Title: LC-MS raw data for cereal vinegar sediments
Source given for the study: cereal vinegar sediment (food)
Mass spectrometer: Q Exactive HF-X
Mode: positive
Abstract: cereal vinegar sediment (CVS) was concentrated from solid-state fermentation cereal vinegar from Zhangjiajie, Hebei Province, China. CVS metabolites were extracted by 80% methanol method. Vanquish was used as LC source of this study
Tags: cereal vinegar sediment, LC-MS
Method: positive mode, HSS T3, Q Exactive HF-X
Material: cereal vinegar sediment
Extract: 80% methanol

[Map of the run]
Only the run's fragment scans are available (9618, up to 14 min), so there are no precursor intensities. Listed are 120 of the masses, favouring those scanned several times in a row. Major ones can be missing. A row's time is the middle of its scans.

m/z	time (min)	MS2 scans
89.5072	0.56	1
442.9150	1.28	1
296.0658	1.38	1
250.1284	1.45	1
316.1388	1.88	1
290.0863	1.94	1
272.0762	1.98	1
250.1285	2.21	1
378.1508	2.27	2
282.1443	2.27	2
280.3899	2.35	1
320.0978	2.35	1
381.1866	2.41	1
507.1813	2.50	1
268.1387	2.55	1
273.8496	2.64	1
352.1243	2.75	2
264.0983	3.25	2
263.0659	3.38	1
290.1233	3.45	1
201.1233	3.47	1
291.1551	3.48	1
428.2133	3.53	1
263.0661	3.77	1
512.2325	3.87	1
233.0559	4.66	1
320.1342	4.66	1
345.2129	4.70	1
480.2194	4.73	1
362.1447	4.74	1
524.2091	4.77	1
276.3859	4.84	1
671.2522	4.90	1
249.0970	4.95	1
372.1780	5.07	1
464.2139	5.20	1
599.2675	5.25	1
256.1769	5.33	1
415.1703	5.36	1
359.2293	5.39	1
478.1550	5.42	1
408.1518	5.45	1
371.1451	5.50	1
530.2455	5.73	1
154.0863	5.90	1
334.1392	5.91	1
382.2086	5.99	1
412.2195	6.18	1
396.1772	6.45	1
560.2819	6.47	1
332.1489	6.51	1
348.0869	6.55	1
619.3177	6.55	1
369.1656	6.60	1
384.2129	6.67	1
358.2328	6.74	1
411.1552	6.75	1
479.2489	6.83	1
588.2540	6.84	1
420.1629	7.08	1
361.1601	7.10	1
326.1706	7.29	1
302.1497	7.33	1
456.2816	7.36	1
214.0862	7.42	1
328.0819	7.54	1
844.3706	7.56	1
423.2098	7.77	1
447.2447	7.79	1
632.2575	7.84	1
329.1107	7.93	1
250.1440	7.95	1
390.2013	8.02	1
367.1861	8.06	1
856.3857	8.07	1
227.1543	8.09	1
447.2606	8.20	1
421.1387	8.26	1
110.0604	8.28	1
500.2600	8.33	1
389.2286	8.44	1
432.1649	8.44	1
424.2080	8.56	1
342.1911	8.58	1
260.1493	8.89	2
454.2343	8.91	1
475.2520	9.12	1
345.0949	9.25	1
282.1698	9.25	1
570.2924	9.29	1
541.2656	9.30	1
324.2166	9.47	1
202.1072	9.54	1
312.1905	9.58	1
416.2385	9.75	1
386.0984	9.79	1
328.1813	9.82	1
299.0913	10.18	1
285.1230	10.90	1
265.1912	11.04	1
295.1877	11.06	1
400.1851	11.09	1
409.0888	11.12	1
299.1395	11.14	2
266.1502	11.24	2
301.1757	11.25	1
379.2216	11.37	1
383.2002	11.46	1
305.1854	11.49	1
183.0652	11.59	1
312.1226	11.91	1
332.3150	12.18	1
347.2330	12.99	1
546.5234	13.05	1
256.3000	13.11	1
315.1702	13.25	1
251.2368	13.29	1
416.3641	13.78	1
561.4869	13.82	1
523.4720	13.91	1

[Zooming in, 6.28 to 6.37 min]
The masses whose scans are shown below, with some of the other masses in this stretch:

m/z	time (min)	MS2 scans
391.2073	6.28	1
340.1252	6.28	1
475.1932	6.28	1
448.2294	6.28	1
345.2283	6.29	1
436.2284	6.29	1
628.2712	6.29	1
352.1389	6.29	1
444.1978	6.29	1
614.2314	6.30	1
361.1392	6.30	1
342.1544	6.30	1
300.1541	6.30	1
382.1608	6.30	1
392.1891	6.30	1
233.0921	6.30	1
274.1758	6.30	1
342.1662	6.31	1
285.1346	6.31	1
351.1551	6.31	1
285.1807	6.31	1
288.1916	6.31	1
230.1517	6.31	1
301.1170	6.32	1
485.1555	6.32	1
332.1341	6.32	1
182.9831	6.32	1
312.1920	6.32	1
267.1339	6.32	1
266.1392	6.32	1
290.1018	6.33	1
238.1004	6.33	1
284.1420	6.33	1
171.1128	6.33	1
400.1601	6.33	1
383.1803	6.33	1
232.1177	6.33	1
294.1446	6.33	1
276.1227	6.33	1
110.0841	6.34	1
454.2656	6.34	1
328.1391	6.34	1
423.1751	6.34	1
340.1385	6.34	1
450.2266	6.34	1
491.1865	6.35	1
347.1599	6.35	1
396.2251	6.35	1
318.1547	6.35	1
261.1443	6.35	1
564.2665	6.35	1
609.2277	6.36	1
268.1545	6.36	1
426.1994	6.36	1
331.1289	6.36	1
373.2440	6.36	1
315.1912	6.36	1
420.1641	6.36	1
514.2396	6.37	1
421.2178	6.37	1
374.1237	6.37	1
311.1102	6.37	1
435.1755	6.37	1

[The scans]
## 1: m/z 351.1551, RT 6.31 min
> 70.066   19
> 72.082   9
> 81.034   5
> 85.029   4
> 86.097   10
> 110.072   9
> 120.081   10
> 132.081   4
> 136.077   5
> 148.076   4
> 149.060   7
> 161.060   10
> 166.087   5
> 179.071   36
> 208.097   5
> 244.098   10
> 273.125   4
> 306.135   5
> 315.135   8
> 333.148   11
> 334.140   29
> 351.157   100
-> Ion formula probably C17H23N2O6+. (p = 0.82).
Peaks: 70.066: C4H8N+; 72.082: C4H10N+; 81.034: C5H5O+; 85.029: C4H5O2+; 86.097: C5H12N+; 120.081: C8H10N+; 132.081: C9H10N+; 136.077: C8H10NO+; 148.076: C9H10NO+; 149.060: C9H9O2+; 161.060: C10H9O2+; 166.087: C9H12NO2+; 179.071: C10H11O3+; 208.097: C11H14NO3+; 244.098: C14H14NO3+; 273.125: C15H17N2O3+ (loss of C2H6O3); 306.135: C16H20NO5+ (loss of CH3NO); 315.135: C17H19N2O4+ (loss of 2 H2O); 351.157: C17H23N2O6+ (precursor)

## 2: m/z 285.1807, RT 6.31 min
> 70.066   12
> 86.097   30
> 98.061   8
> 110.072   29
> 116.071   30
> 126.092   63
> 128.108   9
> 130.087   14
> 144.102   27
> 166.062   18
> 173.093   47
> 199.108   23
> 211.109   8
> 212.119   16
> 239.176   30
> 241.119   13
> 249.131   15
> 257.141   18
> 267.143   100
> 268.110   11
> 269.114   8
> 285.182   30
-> Likely formula C14H24N2O4 ([M+H]+, ion C14H25N2O4+). (p = 0.86).
Peaks: 70.066: C4H8N+; 86.097: C5H12N+; 98.061: C5H8NO+; 116.071: C5H10NO2+; 126.092: C7H12NO+; 128.108: C7H14NO+; 130.087: C6H12NO2+; 144.102: C7H14NO2+; 173.093: C7H13N2O3+; 199.108: C9H15N2O3+ (loss of C5H10O); 211.109: C10H15N2O3+ (loss of C4H10O); 239.176: C13H23N2O2+ (loss of CH2O2); 241.119: C11H17N2O4+ (loss of C3H8); 285.182: C14H25N2O4+ (precursor)

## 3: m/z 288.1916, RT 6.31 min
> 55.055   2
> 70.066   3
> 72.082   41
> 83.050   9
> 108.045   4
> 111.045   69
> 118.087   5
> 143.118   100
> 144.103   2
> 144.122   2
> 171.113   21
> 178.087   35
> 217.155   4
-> Ion formula probably C13H26N3O4+. (p = 0.56).
Peaks: 72.082: C4H10N+; 83.050: C5H7O+; 111.045: C6H7O2+; 118.087: C5H12NO2+; 143.118: C7H15N2O+; 171.113: C8H15N2O2+; 178.087: C10H12NO2+; 217.155: C10H21N2O3+ (loss of C3H5NO)

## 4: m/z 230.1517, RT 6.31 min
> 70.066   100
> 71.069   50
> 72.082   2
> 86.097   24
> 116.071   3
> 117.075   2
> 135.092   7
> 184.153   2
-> Small ions: 86.097 C5H12N+, 70.066 C4H8N+. Commonly read as 86.097 (leucine or isoleucine immonium), 70.066 (proline immonium), though other structures fit.

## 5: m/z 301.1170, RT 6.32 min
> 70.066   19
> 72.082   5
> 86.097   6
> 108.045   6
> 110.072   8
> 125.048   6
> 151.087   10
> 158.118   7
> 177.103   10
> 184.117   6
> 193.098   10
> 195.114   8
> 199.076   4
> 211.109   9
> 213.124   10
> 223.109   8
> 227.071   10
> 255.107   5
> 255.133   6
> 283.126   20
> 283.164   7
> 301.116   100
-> Ion formula probably C14H18N2NaO4+. This ion alone may not settle the call. (p = 0.62).
Peaks: 70.066: C4H8N+; 72.082: C4H10N+; 86.097: C5H12N+; 108.045: C6H6NO+; 125.048: C6H7NO2+•; 151.087: C8H11N2O+; 158.118: C8H16NO2+; 177.103: C10H13N2O+; 193.098: C10H13N2O2+; 195.114: C10H15N2O2+; 199.076: C13H11O2+; 211.109: C10H15N2O3+ (loss of C4H3NaO); 213.124: C10H17N2O3+ (loss of C4HNaO); 223.109: C11H15N2O3+ (loss of C3H3NaO); 227.071: C14H11O3+; 301.116: C14H18N2NaO4+ (precursor)

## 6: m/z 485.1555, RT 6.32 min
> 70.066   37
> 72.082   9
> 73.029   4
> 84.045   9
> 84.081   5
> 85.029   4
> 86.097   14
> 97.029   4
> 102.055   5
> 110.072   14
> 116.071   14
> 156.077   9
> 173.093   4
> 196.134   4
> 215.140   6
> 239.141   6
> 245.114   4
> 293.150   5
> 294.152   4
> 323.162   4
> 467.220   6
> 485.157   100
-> Small ions: 173.093 C7H13N2O3+, 156.077 C6H10N3O2+, 116.071 C5H10NO2+, 110.072 C5H8N3+, 102.055 C4H8NO2+, 97.029 C5H5O2+, 86.097 C5H12N+, 85.029 C4H5O2+, 84.081 C5H10N+, 84.045 C4H6NO+, 73.029 C3H5O2+, 72.082 C4H10N+, 70.066 C4H8N+. Commonly read as 110.072 (histidine immonium), 86.097 (leucine or isoleucine immonium), 84.045 (glutamate or glutamine fragment), though other structures fit.

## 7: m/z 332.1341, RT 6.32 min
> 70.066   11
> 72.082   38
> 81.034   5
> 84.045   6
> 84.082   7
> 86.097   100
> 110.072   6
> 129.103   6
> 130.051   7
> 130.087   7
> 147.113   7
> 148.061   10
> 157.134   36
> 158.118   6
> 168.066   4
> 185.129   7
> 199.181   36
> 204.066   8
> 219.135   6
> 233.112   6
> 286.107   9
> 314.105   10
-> Ion formula probably C14H22NO8+. This ion alone may not settle the call. (p = 0.59).
Peaks: 70.066: C4H8N+; 72.082: C4H10N+; 81.034: C5H5O+; 84.045: C4H6NO+; 84.082: C5H10N+; 86.097: C5H12N+; 130.051: C5H8NO3+; 130.087: C6H12NO2+; 148.061: C5H10NO4+; 158.118: C8H16NO2+; 168.066: C8H10NO3+; 204.066: C11H10NO3+

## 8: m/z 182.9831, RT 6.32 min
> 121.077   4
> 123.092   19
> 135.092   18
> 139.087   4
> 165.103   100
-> No annotation.

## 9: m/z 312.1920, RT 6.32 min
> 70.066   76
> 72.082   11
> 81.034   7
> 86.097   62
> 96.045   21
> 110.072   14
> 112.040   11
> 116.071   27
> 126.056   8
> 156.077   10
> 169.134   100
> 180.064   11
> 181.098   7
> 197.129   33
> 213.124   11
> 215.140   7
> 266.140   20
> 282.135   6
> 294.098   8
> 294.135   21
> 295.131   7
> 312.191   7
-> Likely formula C15H25N3O4 ([M+H]+, ion C15H26N3O4+). (p = 0.97).
Chance of each structure for C15H25N3O4 [M+H]+: 0.07 Val-pro-pro, CC(C)C(N)C(=O)N1CCCC1C(=O)N1CCCC1C(=O)O; 0.05 Pro-Val-Pro, CC(C)C(NC(=O)C1CCCN1)C(=O)N1CCCC1C(=O)O; 0.88 other
Peaks: 70.066: C4H8N+; 72.082: C4H10N+; 81.034: C5H5O+; 86.097: C5H12N+; 96.045: C5H6NO+; 110.072: C5H8N3+; 112.040: C5H6NO2+; 116.071: C5H10NO2+; 126.056: C6H8NO2+; 156.077: C6H10N3O2+; 169.134: C9H17N2O+; 181.098: C9H13N2O2+; 197.129: C10H17N2O2+; 213.124: C10H17N2O3+ (loss of C5H9NO); 215.140: C10H19N2O3+ (loss of C5H7NO); 266.140: C14H20NO4+ (loss of CH6N2); 312.191: C15H26N3O4+ (precursor)

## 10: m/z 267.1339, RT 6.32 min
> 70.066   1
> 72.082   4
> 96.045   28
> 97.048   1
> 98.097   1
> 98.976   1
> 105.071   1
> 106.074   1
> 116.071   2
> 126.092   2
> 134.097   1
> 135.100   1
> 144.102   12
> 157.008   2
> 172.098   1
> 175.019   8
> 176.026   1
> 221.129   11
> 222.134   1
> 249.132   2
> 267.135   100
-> The ion is C13H19N2O4+. (p = 0.97). Class: Carboxylic acids and derivatives.
Peaks: 70.066: C4H8N+; 72.082: C4H10N+; 96.045: C5H6NO+; 98.097: C6H12N+; 105.071: C8H9+; 116.071: C5H10NO2+; 126.092: C7H12NO+; 144.102: C7H14NO2+; 221.129: C12H17N2O2+ (loss of CH2O2); 267.135: C13H19N2O4+ (precursor)

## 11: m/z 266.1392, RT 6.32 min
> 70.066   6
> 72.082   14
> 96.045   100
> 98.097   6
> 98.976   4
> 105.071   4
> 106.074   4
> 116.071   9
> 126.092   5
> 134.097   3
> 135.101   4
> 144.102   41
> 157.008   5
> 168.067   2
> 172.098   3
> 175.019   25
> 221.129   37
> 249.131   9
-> Ion formula probably C14H20NO4+. This scan alone may not settle the call. (p = 0.80).
Peaks: 70.066: C4H8N+; 72.082: C4H10N+; 96.045: C5H6NO+; 98.097: C6H12N+; 116.071: C5H10NO2+; 126.092: C7H12NO+; 144.102: C7H14NO2+

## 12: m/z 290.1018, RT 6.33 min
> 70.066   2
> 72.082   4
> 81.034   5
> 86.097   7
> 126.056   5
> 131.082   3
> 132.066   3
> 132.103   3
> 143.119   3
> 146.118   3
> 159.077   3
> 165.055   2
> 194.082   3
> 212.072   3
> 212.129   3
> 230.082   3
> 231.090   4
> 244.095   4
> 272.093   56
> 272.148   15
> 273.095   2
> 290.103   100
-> Ion formula probably C15H16NO5+. (p = 0.82).
Peaks: 70.066: C4H8N+; 72.082: C4H10N+; 81.034: C5H5O+; 126.056: C6H8NO2+; 132.066: C5H10NO3+; 194.082: C10H12NO3+ (loss of C5H4O2); 212.072: C13H10NO2+ (loss of C2H6O3); 230.082: C13H12NO3+ (loss of C2H4O2); 272.093: C15H14NO4+ (loss of H2O); 290.103: C15H16NO5+ (precursor)

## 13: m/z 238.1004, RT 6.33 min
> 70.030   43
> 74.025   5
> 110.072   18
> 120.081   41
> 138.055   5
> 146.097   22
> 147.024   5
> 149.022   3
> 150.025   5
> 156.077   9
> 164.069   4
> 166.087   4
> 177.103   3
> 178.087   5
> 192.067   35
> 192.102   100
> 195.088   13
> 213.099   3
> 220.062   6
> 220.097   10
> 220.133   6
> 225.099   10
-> Small ions: 146.097 C10H12N+, 120.081 C8H10N+, 110.072 C5H8N3+, 70.030 C3H4NO+. Commonly read as 120.081 (phenylalanine immonium), 110.072 (histidine immonium), though other structures fit.

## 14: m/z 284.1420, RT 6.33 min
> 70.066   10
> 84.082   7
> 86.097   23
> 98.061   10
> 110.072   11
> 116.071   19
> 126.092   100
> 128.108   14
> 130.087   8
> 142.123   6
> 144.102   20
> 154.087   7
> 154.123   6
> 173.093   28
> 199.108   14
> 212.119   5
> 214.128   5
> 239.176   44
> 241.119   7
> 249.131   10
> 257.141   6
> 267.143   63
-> Small ions: 154.087 C8H12NO2+, 144.102 C7H14NO2+, 142.123 C8H16NO+, 130.087 C6H12NO2+, 128.108 C7H14NO+, 126.092 C7H12NO+, 116.071 C5H10NO2+, 110.072 C5H8N3+, 98.061 C5H8NO+, 86.097 C5H12N+, 84.082 C5H10N+, 70.066 C4H8N+. Commonly read as 86.097 (leucine or isoleucine immonium), though other structures fit.

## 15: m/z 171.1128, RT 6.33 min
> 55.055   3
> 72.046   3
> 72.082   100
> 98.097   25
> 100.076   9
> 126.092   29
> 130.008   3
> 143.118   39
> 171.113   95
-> The ion is C8H15N2O2+. (p = 1.00). Class: Carboxylic acids and derivatives.
Peaks: 72.082: C4H10N+ (loss of C4H5NO2); 98.097: C6H12N+ (loss of C2H3NO2); 100.076: C5H10NO+ (loss of C3H5NO); 126.092: C7H12NO+ (loss of CH3NO); 143.118: C7H15N2O+ (loss of CO); 171.113: C8H15N2O2+ (precursor)

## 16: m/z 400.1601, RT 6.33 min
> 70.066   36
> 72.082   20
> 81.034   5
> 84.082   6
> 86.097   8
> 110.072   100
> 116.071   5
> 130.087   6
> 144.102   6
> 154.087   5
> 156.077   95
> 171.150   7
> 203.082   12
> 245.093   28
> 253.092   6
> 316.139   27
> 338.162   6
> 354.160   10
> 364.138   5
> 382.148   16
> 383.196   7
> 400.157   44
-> Small ions: 171.150 C9H19N2O+, 156.077 C6H10N3O2+, 130.087 C6H12NO2+, 116.071 C5H10NO2+, 110.072 C5H8N3+, 86.097 C5H12N+, 84.082 C5H10N+, 72.082 C4H10N+, 70.066 C4H8N+. Commonly read as 110.072 (histidine immonium), 70.066 (proline immonium), though other structures fit.

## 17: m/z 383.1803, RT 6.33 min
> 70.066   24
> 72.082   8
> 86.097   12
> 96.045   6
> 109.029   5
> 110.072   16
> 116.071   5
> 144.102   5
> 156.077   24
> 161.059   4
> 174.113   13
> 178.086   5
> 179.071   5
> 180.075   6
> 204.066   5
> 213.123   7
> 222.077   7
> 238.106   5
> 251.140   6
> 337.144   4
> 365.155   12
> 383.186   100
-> Losses from the precursor: C5H8O4 to 251.140. Small ions: 174.113 C8H16NO3+, 156.077 C6H10N3O2+, 116.071 C5H10NO2+, 110.072 C5H8N3+, 109.029 C6H5O2+, 96.045 C5H6NO+, 86.097 C5H12N+, 72.082 C4H10N+, 70.066 C4H8N+. Commonly read as 110.072 (histidine immonium), 86.097 (leucine or isoleucine immonium), 70.066 (proline immonium), though other structures fit.

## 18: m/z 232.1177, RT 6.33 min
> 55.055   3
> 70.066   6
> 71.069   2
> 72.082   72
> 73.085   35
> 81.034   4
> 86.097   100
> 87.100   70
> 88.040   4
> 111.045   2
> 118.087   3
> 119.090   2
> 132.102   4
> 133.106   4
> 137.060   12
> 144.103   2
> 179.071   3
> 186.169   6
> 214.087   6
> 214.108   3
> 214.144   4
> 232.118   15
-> Likely formula C10H17NO5 ([M+H]+, ion C10H18NO5+). (p = 0.86).
Peaks: 70.066: C4H8N+; 72.082: C4H10N+; 86.097: C5H12N+; 137.060: C8H9O2+; 232.118: C10H18NO5+ (precursor)

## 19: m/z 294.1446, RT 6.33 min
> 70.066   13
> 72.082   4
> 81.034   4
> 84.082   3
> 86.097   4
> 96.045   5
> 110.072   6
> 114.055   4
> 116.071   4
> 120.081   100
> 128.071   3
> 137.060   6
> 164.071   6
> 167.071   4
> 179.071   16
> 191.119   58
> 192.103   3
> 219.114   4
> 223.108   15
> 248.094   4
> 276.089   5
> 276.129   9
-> Likely formula C14H19N3O4 ([M+H]+, ion C14H20N3O4+). (p = 0.99).
Peaks: 70.066: C4H8N+; 72.082: C4H10N+; 81.034: C5H5O+; 86.097: C5H12N+; 96.045: C5H6NO+; 110.072: C5H8N3+; 114.055: C5H8NO2+; 120.081: C8H10N+; 137.060: C8H9O2+; 164.071: C9H10NO2+; 179.071: C10H11O3+; 191.119: C11H15N2O+; 223.108: C11H15N2O3+ (loss of C3H5NO)

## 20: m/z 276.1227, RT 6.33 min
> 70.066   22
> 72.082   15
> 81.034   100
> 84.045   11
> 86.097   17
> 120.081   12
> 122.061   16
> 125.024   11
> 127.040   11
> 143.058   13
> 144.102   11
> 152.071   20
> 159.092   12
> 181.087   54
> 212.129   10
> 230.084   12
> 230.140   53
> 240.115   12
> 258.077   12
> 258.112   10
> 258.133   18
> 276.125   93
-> Likely formula C15H17NO4 ([M+H]+, ion C15H18NO4+). (p = 0.81).
Peaks: 70.066: C4H8N+; 72.082: C4H10N+; 81.034: C5H5O+; 84.045: C4H6NO+; 86.097: C5H12N+; 120.081: C8H10N+; 122.061: C7H8NO+; 125.024: C6H5O3+; 127.040: C6H7O3+; 144.102: C7H14NO2+; 152.071: C8H10NO2+; 181.087: C10H13O3+ (loss of C5H5NO); 276.125: C15H18NO4+ (precursor)

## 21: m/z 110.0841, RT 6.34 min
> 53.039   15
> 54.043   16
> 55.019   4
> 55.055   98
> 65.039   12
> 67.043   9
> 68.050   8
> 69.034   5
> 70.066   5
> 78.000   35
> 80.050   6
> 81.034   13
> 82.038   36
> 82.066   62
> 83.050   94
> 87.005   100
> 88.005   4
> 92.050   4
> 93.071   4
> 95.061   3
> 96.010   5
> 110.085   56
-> Small ions: 82.066 C5H8N+, 80.050 C5H6N+, 68.050 C4H6N+, 65.039 C5H5+, 55.055 C4H7+, 53.039 C4H5+.

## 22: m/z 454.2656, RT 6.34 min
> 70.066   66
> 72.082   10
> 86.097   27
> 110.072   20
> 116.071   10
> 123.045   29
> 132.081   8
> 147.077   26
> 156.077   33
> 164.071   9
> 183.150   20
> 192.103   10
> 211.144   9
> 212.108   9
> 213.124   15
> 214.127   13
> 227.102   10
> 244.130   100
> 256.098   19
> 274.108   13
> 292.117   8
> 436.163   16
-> Ion formula probably C21H36N5O6+. (p = 0.56).
Peaks: 70.066: C4H8N+; 72.082: C4H10N+; 86.097: C5H12N+; 110.072: C5H8N3+; 116.071: C5H10NO2+; 123.045: C7H7O2+; 132.081: C9H10N+; 147.077: C5H11N2O3+; 156.077: C6H10N3O2+; 164.071: C9H10NO2+; 183.150: C10H19N2O+; 192.103: C11H14NO2+; 211.144: C11H19N2O2+; 212.108: C14H14NO+; 213.124: C10H17N2O3+; 244.130: C10H18N3O4+

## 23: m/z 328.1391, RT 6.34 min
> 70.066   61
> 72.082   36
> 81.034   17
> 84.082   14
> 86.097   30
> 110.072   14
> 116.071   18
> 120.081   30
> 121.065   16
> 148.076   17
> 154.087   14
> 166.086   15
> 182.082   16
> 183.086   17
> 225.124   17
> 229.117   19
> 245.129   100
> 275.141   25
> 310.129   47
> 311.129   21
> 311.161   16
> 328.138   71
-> Losses from the precursor: C6H10O4 to 182.082, C6H10O5 to 166.086, C6H12O6 to 148.076. Small ions: 154.087 C8H12NO2+, 121.065 C8H9O+, 120.081 C8H10N+, 116.071 C5H10NO2+, 110.072 C5H8N3+, 86.097 C5H12N+, 84.082 C5H10N+, 81.034 C5H5O+, 72.082 C4H10N+, 70.066 C4H8N+. Commonly read as 120.081 (phenylalanine immonium), 86.097 (leucine or isoleucine immonium), 70.066 (proline immonium), though other structures fit.

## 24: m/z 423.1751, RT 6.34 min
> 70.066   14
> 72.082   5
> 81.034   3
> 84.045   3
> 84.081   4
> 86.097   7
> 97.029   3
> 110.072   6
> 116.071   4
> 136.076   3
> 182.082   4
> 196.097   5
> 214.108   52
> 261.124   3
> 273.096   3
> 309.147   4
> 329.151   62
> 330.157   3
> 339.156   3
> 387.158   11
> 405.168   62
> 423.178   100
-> Ion formula probably C18H28N2NaO8+. This ion alone may not settle the call. (p = 0.53).
Peaks: 70.066: C4H8N+; 72.082: C4H10N+; 81.034: C5H5O+; 84.045: C4H6NO+; 84.081: C5H10N+; 86.097: C5H12N+; 97.029: C5H5O2+; 116.071: C5H10NO2+; 136.076: C8H10NO+; 182.082: C9H12NO3+; 196.097: C10H14NO3+; 214.108: C10H16NO4+; 261.124: C14H17N2O3+; 273.096: C10H18NaO7+; 309.147: C15H21N2O5+; 329.151: C18H21N2O4+; 330.157: C15H24NO7+ (loss of C3H4NNaO); 339.156: C16H23N2O6+ (loss of C2H5NaO2); 423.178: C18H28N2NaO8+ (precursor)

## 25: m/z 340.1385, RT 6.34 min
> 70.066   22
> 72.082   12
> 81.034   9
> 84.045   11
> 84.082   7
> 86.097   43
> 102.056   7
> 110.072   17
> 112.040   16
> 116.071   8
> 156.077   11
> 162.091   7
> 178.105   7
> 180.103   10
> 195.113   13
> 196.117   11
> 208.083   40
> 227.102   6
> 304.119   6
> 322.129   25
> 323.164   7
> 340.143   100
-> Ion formula probably C16H22NO7+. (p = 0.82).
Peaks: 70.066: C4H8N+; 72.082: C4H10N+; 81.034: C5H5O+; 84.045: C4H6NO+; 84.082: C5H10N+; 86.097: C5H12N+; 102.056: C4H8NO2+; 112.040: C5H6NO2+; 116.071: C5H10NO2+; 180.103: C10H14NO2+; 208.083: C7H14NO6+; 304.119: C16H18NO5+ (loss of 2 H2O); 322.129: C16H20NO6+ (loss of H2O); 340.143: C16H22NO7+ (precursor)

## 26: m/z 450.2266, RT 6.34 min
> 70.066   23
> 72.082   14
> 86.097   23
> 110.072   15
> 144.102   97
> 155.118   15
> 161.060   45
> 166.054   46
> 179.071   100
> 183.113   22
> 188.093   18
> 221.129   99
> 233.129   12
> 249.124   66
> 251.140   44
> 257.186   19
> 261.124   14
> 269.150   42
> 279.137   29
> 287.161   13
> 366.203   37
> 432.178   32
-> Small ions: 144.102 C7H14NO2+, 110.072 C5H8N3+, 86.097 C5H12N+, 72.082 C4H10N+, 70.066 C4H8N+. Commonly read as 86.097 (leucine or isoleucine immonium), 70.066 (proline immonium), though other structures fit.

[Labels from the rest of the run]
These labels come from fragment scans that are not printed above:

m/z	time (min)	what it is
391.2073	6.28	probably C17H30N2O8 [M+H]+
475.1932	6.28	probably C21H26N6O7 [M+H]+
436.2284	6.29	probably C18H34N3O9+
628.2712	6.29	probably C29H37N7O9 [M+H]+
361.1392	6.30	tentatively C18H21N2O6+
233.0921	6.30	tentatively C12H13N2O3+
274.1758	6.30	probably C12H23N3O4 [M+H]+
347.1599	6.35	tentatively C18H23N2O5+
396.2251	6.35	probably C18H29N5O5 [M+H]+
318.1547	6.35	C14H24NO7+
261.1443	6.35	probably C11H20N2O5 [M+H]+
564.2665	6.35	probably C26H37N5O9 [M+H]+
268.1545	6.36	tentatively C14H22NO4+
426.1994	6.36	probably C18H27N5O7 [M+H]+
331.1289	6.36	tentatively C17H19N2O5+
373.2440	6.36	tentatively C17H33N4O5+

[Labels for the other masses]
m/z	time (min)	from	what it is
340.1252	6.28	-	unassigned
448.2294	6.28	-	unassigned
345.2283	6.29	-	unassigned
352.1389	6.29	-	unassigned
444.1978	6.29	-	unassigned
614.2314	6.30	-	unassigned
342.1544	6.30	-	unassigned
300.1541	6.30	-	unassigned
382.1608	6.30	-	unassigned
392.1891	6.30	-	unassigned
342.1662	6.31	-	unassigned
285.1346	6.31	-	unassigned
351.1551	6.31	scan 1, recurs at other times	tentatively C17H23N2O6+ (perhaps background, or a peak's tail)
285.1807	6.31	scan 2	probably C14H24N2O4 [M+H]+
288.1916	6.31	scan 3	tentatively C13H26N3O4+
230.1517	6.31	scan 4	unassigned
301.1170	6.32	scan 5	tentatively C14H18N2NaO4+
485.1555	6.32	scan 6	unassigned
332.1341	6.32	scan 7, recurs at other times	tentatively C14H22NO8+ (perhaps background, or a peak's tail)
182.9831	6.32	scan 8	unassigned
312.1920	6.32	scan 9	probably C15H25N3O4 [M+H]+
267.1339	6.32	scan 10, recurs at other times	C13H19N2O4+ (perhaps background, or a peak's tail)
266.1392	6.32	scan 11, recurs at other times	tentatively C14H20NO4+ (perhaps background, or a peak's tail)
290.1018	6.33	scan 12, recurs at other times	tentatively C15H16NO5+ (perhaps background, or a peak's tail)
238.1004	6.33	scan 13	unassigned
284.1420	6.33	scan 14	unassigned
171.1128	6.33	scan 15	C8H15N2O2+
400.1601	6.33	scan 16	unassigned
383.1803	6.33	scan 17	unassigned
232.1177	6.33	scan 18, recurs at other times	probably C10H17NO5 [M+H]+ (perhaps background, or a peak's tail)
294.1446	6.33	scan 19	probably C14H19N3O4 [M+H]+
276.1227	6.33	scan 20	probably C15H17NO4 [M+H]+
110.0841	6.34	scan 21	unassigned
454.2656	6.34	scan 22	tentatively C21H36N5O6+
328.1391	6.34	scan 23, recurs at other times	unassigned (perhaps background, or a peak's tail)
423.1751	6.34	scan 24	tentatively C18H28N2NaO8+
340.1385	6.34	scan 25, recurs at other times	tentatively C16H22NO7+ (perhaps background, or a peak's tail)
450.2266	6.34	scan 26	unassigned
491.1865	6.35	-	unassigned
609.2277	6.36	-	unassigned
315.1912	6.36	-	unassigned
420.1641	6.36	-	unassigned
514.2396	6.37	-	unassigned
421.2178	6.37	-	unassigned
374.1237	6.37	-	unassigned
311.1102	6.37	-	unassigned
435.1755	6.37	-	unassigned